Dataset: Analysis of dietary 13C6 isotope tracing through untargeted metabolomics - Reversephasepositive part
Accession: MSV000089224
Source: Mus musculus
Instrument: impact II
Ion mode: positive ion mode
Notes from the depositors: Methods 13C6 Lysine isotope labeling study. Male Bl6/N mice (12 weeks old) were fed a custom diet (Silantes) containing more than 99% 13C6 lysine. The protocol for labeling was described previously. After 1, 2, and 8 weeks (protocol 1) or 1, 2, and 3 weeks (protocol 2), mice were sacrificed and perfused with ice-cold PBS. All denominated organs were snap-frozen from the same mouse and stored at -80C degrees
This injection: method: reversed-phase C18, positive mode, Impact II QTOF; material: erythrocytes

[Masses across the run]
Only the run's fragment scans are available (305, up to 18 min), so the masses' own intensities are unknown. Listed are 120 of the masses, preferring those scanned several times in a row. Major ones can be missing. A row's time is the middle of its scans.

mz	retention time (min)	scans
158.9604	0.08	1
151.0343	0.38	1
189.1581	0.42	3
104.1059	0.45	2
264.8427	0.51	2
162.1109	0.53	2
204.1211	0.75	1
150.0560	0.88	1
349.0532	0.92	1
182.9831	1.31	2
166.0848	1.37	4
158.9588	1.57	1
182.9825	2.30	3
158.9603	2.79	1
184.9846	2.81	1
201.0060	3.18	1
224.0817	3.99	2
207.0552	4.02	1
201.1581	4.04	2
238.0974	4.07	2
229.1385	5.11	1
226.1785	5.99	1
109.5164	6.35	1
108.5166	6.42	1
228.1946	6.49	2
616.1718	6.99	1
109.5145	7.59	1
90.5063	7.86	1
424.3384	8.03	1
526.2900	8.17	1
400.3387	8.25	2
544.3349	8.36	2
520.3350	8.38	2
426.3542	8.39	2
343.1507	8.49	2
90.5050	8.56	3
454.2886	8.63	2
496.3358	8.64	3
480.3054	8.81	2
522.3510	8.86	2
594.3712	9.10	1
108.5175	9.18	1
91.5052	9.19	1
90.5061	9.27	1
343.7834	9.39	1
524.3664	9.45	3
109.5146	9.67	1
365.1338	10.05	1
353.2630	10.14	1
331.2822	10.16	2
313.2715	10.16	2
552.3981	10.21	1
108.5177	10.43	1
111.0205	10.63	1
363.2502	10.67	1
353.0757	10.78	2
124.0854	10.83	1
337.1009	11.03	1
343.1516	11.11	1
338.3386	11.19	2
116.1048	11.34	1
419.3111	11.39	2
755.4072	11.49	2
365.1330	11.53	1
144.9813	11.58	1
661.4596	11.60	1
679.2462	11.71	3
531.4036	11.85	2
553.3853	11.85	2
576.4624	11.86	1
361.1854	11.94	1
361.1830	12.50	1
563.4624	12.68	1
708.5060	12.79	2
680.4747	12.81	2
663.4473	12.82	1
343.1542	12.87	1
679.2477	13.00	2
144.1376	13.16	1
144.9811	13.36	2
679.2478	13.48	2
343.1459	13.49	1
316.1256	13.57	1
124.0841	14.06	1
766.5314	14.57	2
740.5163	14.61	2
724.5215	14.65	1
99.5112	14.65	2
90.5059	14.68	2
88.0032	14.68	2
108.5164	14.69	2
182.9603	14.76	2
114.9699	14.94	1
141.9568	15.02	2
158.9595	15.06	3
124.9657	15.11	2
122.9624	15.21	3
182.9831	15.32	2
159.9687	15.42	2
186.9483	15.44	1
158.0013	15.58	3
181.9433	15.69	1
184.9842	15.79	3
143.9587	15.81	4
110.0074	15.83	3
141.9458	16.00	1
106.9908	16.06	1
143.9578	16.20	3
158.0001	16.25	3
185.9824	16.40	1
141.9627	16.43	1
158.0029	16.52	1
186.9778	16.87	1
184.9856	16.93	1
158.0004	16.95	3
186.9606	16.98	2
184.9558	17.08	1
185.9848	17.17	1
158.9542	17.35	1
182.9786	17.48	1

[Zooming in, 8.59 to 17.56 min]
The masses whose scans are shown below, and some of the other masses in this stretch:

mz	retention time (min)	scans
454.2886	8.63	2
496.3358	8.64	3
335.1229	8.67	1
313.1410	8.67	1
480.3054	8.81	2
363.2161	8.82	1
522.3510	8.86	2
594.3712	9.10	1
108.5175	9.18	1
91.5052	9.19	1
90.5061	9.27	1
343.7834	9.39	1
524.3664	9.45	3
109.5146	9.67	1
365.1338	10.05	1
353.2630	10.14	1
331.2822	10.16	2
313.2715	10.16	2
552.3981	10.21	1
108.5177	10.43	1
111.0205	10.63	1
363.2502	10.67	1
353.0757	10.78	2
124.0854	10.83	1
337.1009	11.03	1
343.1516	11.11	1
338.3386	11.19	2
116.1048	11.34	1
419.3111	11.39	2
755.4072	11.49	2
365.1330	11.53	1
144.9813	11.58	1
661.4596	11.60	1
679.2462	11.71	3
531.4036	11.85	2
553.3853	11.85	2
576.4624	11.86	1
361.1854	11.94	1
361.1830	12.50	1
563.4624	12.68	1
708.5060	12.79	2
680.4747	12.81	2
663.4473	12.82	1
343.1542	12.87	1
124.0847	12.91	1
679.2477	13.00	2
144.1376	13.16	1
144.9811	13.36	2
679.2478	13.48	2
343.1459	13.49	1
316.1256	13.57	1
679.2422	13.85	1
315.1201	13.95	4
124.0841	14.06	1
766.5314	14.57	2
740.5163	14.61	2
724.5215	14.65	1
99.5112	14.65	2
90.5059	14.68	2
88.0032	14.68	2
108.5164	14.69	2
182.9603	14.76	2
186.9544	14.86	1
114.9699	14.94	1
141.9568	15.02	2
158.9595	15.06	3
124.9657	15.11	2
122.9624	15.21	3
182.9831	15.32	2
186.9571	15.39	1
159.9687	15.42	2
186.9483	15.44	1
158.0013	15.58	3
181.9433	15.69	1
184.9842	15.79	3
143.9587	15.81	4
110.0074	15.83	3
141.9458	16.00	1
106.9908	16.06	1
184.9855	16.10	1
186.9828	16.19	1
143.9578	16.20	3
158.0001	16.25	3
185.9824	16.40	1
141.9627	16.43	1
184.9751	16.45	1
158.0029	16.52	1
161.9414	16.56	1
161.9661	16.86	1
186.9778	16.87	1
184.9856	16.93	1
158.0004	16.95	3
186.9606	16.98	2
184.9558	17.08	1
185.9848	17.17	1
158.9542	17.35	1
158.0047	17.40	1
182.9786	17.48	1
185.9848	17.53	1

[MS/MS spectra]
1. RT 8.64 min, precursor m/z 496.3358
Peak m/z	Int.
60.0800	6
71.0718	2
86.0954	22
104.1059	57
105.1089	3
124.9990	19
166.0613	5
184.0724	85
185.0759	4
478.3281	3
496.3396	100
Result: Lipid: LPC 16:0 (C24H50NO7P, [M+H]+).
Peak assignments: 60.0800: C3H10N+ | 86.0954: C5H12N+ | 104.1059: C5H14NO+ | 124.9990: C2H6O4P+ | 166.0613: C5H13NO3P+ | 184.0724: C5H15NO4P+ | 496.3396: precursor

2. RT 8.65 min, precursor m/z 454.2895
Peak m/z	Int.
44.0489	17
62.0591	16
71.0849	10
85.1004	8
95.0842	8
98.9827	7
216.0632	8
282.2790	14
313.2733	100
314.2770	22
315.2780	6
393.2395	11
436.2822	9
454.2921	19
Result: lysophosphatidylethanolamine; LPE 16:0; C21H44NO7P; [M+H]+.
Peak assignments: 44.0489: C2H6N+ | 62.0591: C2H8NO+ | 71.0849: C5H11+ | 85.1004: C6H13+ | 95.0842: C7H11+ | 98.9827: H4O4P+ | 454.2921: precursor

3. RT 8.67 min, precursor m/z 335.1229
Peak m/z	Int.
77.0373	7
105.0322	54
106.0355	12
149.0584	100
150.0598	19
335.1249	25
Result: Likely formula C19H20O4 ([M+Na]+, ion C19H20NaO4+). This ion alone may not settle the call. Confidence 0.89.
Peak assignments: 77.0373: C6H5+ | 105.0322: C7H5O+ | 149.0584: C9H9O2+ | 335.1249: precursor

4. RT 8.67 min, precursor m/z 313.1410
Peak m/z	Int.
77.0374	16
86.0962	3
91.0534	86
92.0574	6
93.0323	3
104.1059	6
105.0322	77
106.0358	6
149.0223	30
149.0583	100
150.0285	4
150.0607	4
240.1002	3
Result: Elutes with scan 3, and the two masses fit one molecule, C19H20O4, as [M+Na]+ there and [M+H]+ here. That would make the ion C19H21O4+.
Peak assignments: 77.0374: C6H5+ | 91.0534: C7H7+ | 105.0322: C7H5O+ | 149.0223: C8H5O3+ | 149.0583: C9H9O2+
Structure candidates for C19H20O4 [M+H]+, most likely first: Neopentyl glycol dibenzoate, CC(C)(COC(=O)c1ccccc1)COC(=O)c1ccccc1 (0.19) | Benzyl butyl phthalate, CCCCOC(=O)c1ccccc1C(=O)OCc1ccccc1 (0.09) | none of these (0.72)

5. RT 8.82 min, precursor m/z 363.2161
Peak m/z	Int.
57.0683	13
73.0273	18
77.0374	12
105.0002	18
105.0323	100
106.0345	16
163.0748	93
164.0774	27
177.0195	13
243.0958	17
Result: Candidate ion formulas, none certain: C18H35O5S+ 0.11.

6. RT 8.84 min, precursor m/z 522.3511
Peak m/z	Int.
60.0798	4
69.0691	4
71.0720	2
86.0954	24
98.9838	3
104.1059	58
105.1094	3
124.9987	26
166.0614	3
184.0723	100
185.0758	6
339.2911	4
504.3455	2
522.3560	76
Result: Fragments are those of a lysophosphatidylcholine. Mass fits LPC 18:1, C26H52NO7P, as [M+H]+. The chain is known only by its carbons and double bonds.
Peak assignments: 60.0798: C3H10N+ | 86.0954: C5H12N+ | 104.1059: C5H14NO+ | 124.9987: C2H6O4P+ | 184.0723: C5H15NO4P+ | 522.3560: precursor

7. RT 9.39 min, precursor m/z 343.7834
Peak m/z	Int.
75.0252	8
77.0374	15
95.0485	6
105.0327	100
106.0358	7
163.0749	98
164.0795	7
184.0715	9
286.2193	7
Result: Not annotated.

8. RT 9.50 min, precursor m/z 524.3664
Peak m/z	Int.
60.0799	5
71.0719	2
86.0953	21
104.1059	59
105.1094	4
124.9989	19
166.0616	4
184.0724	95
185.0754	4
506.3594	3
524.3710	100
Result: Fragments are those of a lysophosphatidylcholine. Mass fits LPC 18:0, C26H54NO7P, as [M+H]+.
Peak assignments: 60.0799: C3H10N+ | 86.0953: C5H12N+ | 104.1059: C5H14NO+ | 124.9989: C2H6O4P+ | 166.0616: C5H13NO3P+ | 184.0724: C5H15NO4P+ | 524.3710: precursor

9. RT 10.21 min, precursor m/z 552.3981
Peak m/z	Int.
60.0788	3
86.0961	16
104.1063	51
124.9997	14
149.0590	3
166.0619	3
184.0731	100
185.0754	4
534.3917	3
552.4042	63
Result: Level 3: LPC 20:0 | C28H58NO7P | [M+H]+.
Peak assignments: 86.0961: C5H12N+ | 104.1063: C5H14NO+ | 124.9997: C2H6O4P+ | 552.4042: precursor

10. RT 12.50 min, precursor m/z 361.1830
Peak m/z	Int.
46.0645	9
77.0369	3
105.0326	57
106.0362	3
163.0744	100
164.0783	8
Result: Candidate ion formulas, none certain: C18H25N4O4+ 0.10.

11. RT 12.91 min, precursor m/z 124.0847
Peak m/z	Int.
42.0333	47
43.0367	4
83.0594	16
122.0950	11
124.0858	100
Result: Composition C6H10N3+; not identified further. Confidence 0.91.
Peak assignments: 42.0333: C2H4N+ (loss of C4H6N2) | 83.0594: C4H7N2+ (loss of C2H3N) | 124.0858: precursor

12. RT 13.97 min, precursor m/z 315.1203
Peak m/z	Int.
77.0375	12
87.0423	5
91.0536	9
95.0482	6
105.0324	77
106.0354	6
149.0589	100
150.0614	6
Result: Likely Diethylene glycol dibenzoate, O=C(OCCOCCOC(=O)c1ccccc1)c1ccccc1 or a close isomer (C18H18O5, [M+H]+). Confidence 0.87.
Peak assignments: 77.0375: C6H5+ | 91.0536: C7H7+ | 95.0482: C6H7O+ | 105.0324: C7H5O+ | 149.0589: C9H9O2+
Structure candidates for C18H18O5 [M+H]+, most likely first: Diethylene glycol dibenzoate, O=C(OCCOCCOC(=O)c1ccccc1)c1ccccc1 (0.41) | none of these (0.59)

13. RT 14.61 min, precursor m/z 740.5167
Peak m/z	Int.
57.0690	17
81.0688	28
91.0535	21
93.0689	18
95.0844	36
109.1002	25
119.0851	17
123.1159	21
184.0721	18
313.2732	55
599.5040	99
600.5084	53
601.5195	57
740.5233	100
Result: Unassigned.

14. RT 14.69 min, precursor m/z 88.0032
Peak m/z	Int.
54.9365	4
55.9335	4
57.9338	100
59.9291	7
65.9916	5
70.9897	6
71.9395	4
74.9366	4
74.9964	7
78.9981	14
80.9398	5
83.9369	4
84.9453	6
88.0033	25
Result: Reads as inorganic or metal-containing ion. Confidence 0.80.

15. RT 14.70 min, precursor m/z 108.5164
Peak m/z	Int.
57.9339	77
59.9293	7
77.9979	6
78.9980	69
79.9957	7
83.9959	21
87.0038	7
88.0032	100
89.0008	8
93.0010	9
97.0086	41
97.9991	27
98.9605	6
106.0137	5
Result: Reads as inorganic or metal-containing ion. This scan alone may not settle the call. Confidence 0.78.

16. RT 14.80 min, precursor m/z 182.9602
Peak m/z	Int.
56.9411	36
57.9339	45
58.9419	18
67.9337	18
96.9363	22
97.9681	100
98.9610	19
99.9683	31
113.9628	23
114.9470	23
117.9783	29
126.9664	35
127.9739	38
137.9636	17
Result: Reads as inorganic or metal-containing ion. Confidence 0.80.

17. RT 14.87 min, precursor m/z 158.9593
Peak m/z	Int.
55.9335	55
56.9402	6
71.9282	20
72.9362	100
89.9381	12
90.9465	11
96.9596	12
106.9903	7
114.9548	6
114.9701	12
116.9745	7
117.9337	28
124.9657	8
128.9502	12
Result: Reads as inorganic or metal-containing ion. Confidence 0.80.

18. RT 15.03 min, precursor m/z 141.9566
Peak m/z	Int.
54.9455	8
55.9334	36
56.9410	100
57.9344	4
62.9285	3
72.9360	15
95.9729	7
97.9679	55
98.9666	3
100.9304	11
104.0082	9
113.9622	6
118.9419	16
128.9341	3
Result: Reads as inorganic or metal-containing ion. Confidence 0.80.

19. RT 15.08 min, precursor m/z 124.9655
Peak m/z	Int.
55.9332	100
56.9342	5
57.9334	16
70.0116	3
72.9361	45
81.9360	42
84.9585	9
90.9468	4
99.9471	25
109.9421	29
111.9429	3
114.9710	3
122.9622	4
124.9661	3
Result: Reads as inorganic or metal-containing ion. Confidence 0.80.

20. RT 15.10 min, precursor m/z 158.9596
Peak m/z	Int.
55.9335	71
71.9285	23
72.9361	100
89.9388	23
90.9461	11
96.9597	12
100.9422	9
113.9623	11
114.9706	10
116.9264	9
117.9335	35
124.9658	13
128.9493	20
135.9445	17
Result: Reads as inorganic or metal-containing ion. Confidence 0.80.

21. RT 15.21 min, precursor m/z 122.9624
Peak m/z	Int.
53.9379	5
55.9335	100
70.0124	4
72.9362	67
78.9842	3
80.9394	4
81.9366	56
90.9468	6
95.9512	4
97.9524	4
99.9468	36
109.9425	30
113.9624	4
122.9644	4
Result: Reads as inorganic or metal-containing ion. Confidence 0.80.

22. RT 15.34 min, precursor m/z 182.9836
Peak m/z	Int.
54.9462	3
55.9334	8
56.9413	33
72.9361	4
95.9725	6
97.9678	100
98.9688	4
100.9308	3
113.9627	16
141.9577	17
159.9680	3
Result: Reads as inorganic or metal-containing ion. Confidence 0.80.

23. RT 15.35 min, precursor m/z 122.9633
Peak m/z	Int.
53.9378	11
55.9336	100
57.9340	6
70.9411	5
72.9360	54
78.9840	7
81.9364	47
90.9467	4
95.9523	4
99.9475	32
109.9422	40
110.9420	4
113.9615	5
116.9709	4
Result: Reads as inorganic or metal-containing ion. Confidence 0.80.

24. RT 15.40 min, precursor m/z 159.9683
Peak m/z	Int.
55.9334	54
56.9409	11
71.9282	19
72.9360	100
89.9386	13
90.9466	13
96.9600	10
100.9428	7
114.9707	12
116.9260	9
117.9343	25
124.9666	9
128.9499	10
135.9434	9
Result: Reads as inorganic or metal-containing ion. Confidence 0.80.

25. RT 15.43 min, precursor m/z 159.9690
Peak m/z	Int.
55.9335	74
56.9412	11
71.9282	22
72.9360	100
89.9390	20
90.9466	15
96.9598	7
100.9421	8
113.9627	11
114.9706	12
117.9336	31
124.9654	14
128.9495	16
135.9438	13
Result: Reads as inorganic or metal-containing ion. Confidence 0.80.

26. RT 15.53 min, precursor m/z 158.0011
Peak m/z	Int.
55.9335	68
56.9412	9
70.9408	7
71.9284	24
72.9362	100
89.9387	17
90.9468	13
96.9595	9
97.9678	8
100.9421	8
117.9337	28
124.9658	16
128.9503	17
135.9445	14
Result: Reads as inorganic or metal-containing ion. Confidence 0.80.

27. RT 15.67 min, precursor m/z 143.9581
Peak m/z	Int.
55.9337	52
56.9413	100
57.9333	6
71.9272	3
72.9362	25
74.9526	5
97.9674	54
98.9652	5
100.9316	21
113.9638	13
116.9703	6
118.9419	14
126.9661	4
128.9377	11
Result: Reads as inorganic or metal-containing ion. Confidence 0.80.

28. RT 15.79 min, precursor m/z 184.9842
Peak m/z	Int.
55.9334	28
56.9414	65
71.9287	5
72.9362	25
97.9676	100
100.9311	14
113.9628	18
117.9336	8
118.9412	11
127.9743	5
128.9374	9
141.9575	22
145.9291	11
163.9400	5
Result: Reads as inorganic or metal-containing ion. Confidence 0.80.

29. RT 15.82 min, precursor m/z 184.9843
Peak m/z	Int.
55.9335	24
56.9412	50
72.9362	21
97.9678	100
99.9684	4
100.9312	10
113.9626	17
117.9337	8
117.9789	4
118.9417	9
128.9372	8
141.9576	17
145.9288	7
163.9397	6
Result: Reads as inorganic or metal-containing ion. Confidence 0.80.

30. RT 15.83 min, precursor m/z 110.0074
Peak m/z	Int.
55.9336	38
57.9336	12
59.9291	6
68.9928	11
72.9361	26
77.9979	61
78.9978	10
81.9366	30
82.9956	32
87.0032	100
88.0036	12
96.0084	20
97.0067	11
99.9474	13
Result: Reads as inorganic or metal-containing ion. This scan alone may not settle the call. Confidence 0.61.

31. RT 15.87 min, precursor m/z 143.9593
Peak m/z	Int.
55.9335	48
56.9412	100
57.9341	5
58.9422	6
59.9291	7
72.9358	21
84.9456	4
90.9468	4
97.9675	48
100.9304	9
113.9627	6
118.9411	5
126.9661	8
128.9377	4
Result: Reads as inorganic or metal-containing ion. Confidence 0.80.

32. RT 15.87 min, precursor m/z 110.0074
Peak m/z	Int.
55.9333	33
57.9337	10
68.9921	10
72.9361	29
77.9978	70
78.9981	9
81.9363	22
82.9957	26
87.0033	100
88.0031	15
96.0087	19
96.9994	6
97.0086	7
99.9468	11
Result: Reads as inorganic or metal-containing ion. This scan alone may not settle the call. Confidence 0.76.

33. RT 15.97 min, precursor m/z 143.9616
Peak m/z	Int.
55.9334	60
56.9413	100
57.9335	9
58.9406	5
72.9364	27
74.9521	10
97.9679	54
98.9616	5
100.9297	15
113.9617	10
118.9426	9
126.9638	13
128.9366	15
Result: Reads as inorganic or metal-containing ion. Confidence 0.80.

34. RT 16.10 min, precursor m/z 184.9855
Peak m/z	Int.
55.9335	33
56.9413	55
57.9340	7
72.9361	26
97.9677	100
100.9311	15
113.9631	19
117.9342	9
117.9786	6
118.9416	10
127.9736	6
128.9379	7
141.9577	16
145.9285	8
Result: Reads as inorganic or metal-containing ion. Confidence 0.80.

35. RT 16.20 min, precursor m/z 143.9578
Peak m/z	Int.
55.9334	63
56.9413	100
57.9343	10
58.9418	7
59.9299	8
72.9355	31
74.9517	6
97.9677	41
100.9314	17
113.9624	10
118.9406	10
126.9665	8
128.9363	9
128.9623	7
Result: Reads as inorganic or metal-containing ion. Confidence 0.80.

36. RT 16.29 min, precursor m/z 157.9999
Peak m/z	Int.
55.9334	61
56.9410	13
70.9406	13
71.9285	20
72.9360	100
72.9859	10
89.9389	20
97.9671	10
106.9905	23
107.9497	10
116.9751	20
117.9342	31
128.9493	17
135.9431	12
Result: Reads as inorganic or metal-containing ion. Confidence 0.80.

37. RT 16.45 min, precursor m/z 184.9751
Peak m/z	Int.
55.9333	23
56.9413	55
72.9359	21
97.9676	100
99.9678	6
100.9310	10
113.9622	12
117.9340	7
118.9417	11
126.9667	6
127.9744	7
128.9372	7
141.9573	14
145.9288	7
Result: Reads as inorganic or metal-containing ion. Confidence 0.80.

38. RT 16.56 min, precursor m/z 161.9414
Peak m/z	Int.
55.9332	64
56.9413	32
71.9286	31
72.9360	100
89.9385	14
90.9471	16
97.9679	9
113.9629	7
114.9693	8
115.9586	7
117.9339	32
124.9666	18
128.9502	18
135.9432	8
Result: Reads as inorganic or metal-containing ion. Confidence 0.65.

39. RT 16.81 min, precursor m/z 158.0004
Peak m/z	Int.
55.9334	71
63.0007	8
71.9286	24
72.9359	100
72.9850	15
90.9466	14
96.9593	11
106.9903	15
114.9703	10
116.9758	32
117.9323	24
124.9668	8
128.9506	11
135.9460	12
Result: Reads as inorganic or metal-containing ion. Confidence 0.80.

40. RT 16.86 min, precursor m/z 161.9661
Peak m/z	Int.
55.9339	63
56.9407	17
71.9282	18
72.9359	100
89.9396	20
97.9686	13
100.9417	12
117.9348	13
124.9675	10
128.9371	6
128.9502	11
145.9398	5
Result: Reads as inorganic or metal-containing ion. Confidence 0.65.

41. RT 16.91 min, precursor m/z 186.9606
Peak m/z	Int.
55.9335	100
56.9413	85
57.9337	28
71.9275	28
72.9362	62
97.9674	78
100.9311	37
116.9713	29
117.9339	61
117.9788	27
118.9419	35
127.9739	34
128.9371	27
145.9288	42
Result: Reads as inorganic or metal-containing ion. Confidence 0.80.

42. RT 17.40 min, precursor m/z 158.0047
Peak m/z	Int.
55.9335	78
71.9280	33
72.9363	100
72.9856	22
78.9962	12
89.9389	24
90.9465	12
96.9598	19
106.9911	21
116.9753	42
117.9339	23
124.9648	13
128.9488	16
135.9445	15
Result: Reads as inorganic or metal-containing ion. Confidence 0.80.

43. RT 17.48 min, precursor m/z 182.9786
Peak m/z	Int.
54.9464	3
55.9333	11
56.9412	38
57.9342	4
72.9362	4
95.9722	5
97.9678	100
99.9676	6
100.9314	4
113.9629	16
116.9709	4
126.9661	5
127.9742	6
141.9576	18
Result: Reads as inorganic or metal-containing ion. Confidence 0.80.

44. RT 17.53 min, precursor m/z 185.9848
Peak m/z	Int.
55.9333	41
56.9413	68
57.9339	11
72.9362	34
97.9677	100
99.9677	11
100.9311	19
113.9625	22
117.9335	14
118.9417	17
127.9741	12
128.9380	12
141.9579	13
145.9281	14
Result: Reads as inorganic or metal-containing ion. Confidence 0.80.

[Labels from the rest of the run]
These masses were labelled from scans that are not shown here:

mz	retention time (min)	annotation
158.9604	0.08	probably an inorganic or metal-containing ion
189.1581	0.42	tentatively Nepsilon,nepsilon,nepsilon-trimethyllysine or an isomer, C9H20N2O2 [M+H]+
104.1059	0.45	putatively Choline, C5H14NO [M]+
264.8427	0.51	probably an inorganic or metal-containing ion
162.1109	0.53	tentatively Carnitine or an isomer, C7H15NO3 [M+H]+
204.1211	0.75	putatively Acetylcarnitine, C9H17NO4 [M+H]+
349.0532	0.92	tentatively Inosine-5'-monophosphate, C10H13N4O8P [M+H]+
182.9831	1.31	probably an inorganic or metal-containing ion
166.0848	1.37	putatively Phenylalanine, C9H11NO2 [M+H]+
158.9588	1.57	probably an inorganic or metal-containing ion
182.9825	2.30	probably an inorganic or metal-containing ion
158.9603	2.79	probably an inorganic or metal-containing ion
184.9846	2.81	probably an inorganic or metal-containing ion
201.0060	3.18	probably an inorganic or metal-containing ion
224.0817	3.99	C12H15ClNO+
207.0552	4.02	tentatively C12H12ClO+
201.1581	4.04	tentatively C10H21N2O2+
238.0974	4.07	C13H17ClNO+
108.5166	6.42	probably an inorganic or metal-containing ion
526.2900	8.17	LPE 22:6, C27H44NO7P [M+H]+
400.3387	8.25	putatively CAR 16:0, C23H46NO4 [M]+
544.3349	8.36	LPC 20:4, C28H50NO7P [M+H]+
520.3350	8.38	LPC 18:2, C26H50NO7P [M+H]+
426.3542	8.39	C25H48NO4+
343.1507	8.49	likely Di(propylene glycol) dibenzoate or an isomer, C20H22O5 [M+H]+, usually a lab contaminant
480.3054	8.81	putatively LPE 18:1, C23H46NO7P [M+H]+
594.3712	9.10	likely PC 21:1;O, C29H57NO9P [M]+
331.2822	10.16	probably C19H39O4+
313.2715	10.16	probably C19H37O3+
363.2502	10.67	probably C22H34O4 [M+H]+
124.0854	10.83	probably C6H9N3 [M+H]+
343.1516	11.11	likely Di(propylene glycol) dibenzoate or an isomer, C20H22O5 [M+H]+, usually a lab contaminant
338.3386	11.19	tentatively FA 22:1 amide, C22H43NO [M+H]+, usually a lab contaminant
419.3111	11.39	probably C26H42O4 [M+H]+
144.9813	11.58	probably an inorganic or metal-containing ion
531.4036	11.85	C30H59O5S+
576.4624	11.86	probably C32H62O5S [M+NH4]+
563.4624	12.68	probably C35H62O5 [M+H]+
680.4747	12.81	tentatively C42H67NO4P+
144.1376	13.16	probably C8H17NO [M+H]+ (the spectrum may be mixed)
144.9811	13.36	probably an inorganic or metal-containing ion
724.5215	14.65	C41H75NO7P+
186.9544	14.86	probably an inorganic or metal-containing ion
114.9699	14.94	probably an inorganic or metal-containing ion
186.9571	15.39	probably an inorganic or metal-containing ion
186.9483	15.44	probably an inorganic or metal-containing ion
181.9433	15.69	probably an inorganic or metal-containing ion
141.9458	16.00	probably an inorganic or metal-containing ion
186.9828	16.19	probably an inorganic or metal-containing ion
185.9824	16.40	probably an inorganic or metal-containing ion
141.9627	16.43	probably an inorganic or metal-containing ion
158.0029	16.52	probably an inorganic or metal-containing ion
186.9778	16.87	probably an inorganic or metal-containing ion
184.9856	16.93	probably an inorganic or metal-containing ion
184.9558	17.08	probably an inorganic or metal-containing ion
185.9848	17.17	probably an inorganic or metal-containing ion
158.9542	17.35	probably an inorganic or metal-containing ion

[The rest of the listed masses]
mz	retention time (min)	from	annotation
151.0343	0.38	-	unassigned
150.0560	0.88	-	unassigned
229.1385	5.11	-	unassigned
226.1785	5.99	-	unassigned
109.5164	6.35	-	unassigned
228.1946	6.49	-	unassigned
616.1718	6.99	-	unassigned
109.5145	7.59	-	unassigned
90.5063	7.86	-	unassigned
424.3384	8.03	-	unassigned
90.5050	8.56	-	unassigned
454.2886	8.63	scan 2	LPE 16:0, C21H44NO7P [M+H]+
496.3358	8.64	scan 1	LPC 16:0, C24H50NO7P [M+H]+
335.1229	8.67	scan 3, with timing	probably [M+Na]+ of the molecule that gives 313.1410 (C19H20O4)
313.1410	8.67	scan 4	probably C19H20O4 [M+H]+
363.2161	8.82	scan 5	unassigned
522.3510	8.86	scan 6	LPC 18:1, C26H52NO7P [M+H]+
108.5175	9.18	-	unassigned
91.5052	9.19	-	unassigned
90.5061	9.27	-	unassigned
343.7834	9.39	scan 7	unassigned
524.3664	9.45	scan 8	LPC 18:0, C26H54NO7P [M+H]+
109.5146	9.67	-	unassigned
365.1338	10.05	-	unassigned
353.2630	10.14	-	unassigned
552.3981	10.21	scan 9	LPC 20:0, C28H58NO7P [M+H]+
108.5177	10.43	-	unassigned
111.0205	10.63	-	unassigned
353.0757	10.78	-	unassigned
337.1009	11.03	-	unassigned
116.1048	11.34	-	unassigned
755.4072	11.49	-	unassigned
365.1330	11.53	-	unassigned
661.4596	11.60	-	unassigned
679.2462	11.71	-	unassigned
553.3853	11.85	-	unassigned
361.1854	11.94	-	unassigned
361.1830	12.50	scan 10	unassigned
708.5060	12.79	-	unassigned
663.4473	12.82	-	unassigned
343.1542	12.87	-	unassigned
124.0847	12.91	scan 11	C6H10N3+
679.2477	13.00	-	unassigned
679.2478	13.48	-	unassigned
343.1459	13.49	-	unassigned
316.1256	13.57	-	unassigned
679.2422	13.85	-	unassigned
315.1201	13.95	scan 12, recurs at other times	likely Diethylene glycol dibenzoate or an isomer, C18H18O5 [M+H]+, usually a lab contaminant (perhaps background, or a peak's tail)
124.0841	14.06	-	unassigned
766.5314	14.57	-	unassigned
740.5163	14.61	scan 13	unassigned
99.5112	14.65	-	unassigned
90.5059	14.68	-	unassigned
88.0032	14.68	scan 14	probably an inorganic or metal-containing ion
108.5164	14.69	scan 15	probably an inorganic or metal-containing ion
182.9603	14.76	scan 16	probably an inorganic or metal-containing ion
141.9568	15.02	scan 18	probably an inorganic or metal-containing ion
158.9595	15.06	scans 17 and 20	probably an inorganic or metal-containing ion
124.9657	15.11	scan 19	probably an inorganic or metal-containing ion
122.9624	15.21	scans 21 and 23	probably an inorganic or metal-containing ion
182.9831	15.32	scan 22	probably an inorganic or metal-containing ion
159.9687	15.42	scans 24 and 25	probably an inorganic or metal-containing ion
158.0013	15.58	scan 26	probably an inorganic or metal-containing ion
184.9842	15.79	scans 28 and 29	probably an inorganic or metal-containing ion
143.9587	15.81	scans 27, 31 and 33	probably an inorganic or metal-containing ion
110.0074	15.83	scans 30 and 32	probably an inorganic or metal-containing ion
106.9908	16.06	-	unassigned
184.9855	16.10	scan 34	probably an inorganic or metal-containing ion
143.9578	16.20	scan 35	probably an inorganic or metal-containing ion
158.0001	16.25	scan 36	probably an inorganic or metal-containing ion
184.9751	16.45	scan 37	probably an inorganic or metal-containing ion
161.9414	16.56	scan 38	probably an inorganic or metal-containing ion
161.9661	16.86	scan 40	probably an inorganic or metal-containing ion
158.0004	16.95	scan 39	probably an inorganic or metal-containing ion
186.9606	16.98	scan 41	probably an inorganic or metal-containing ion
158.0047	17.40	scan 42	probably an inorganic or metal-containing ion
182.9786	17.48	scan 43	probably an inorganic or metal-containing ion
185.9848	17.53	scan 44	probably an inorganic or metal-containing ion

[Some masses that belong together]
- At 8.67 min, 2 masses probably come from one molecule, C19H20O4: 313.1410 [M+H]+ and 335.1229 [M+Na]+.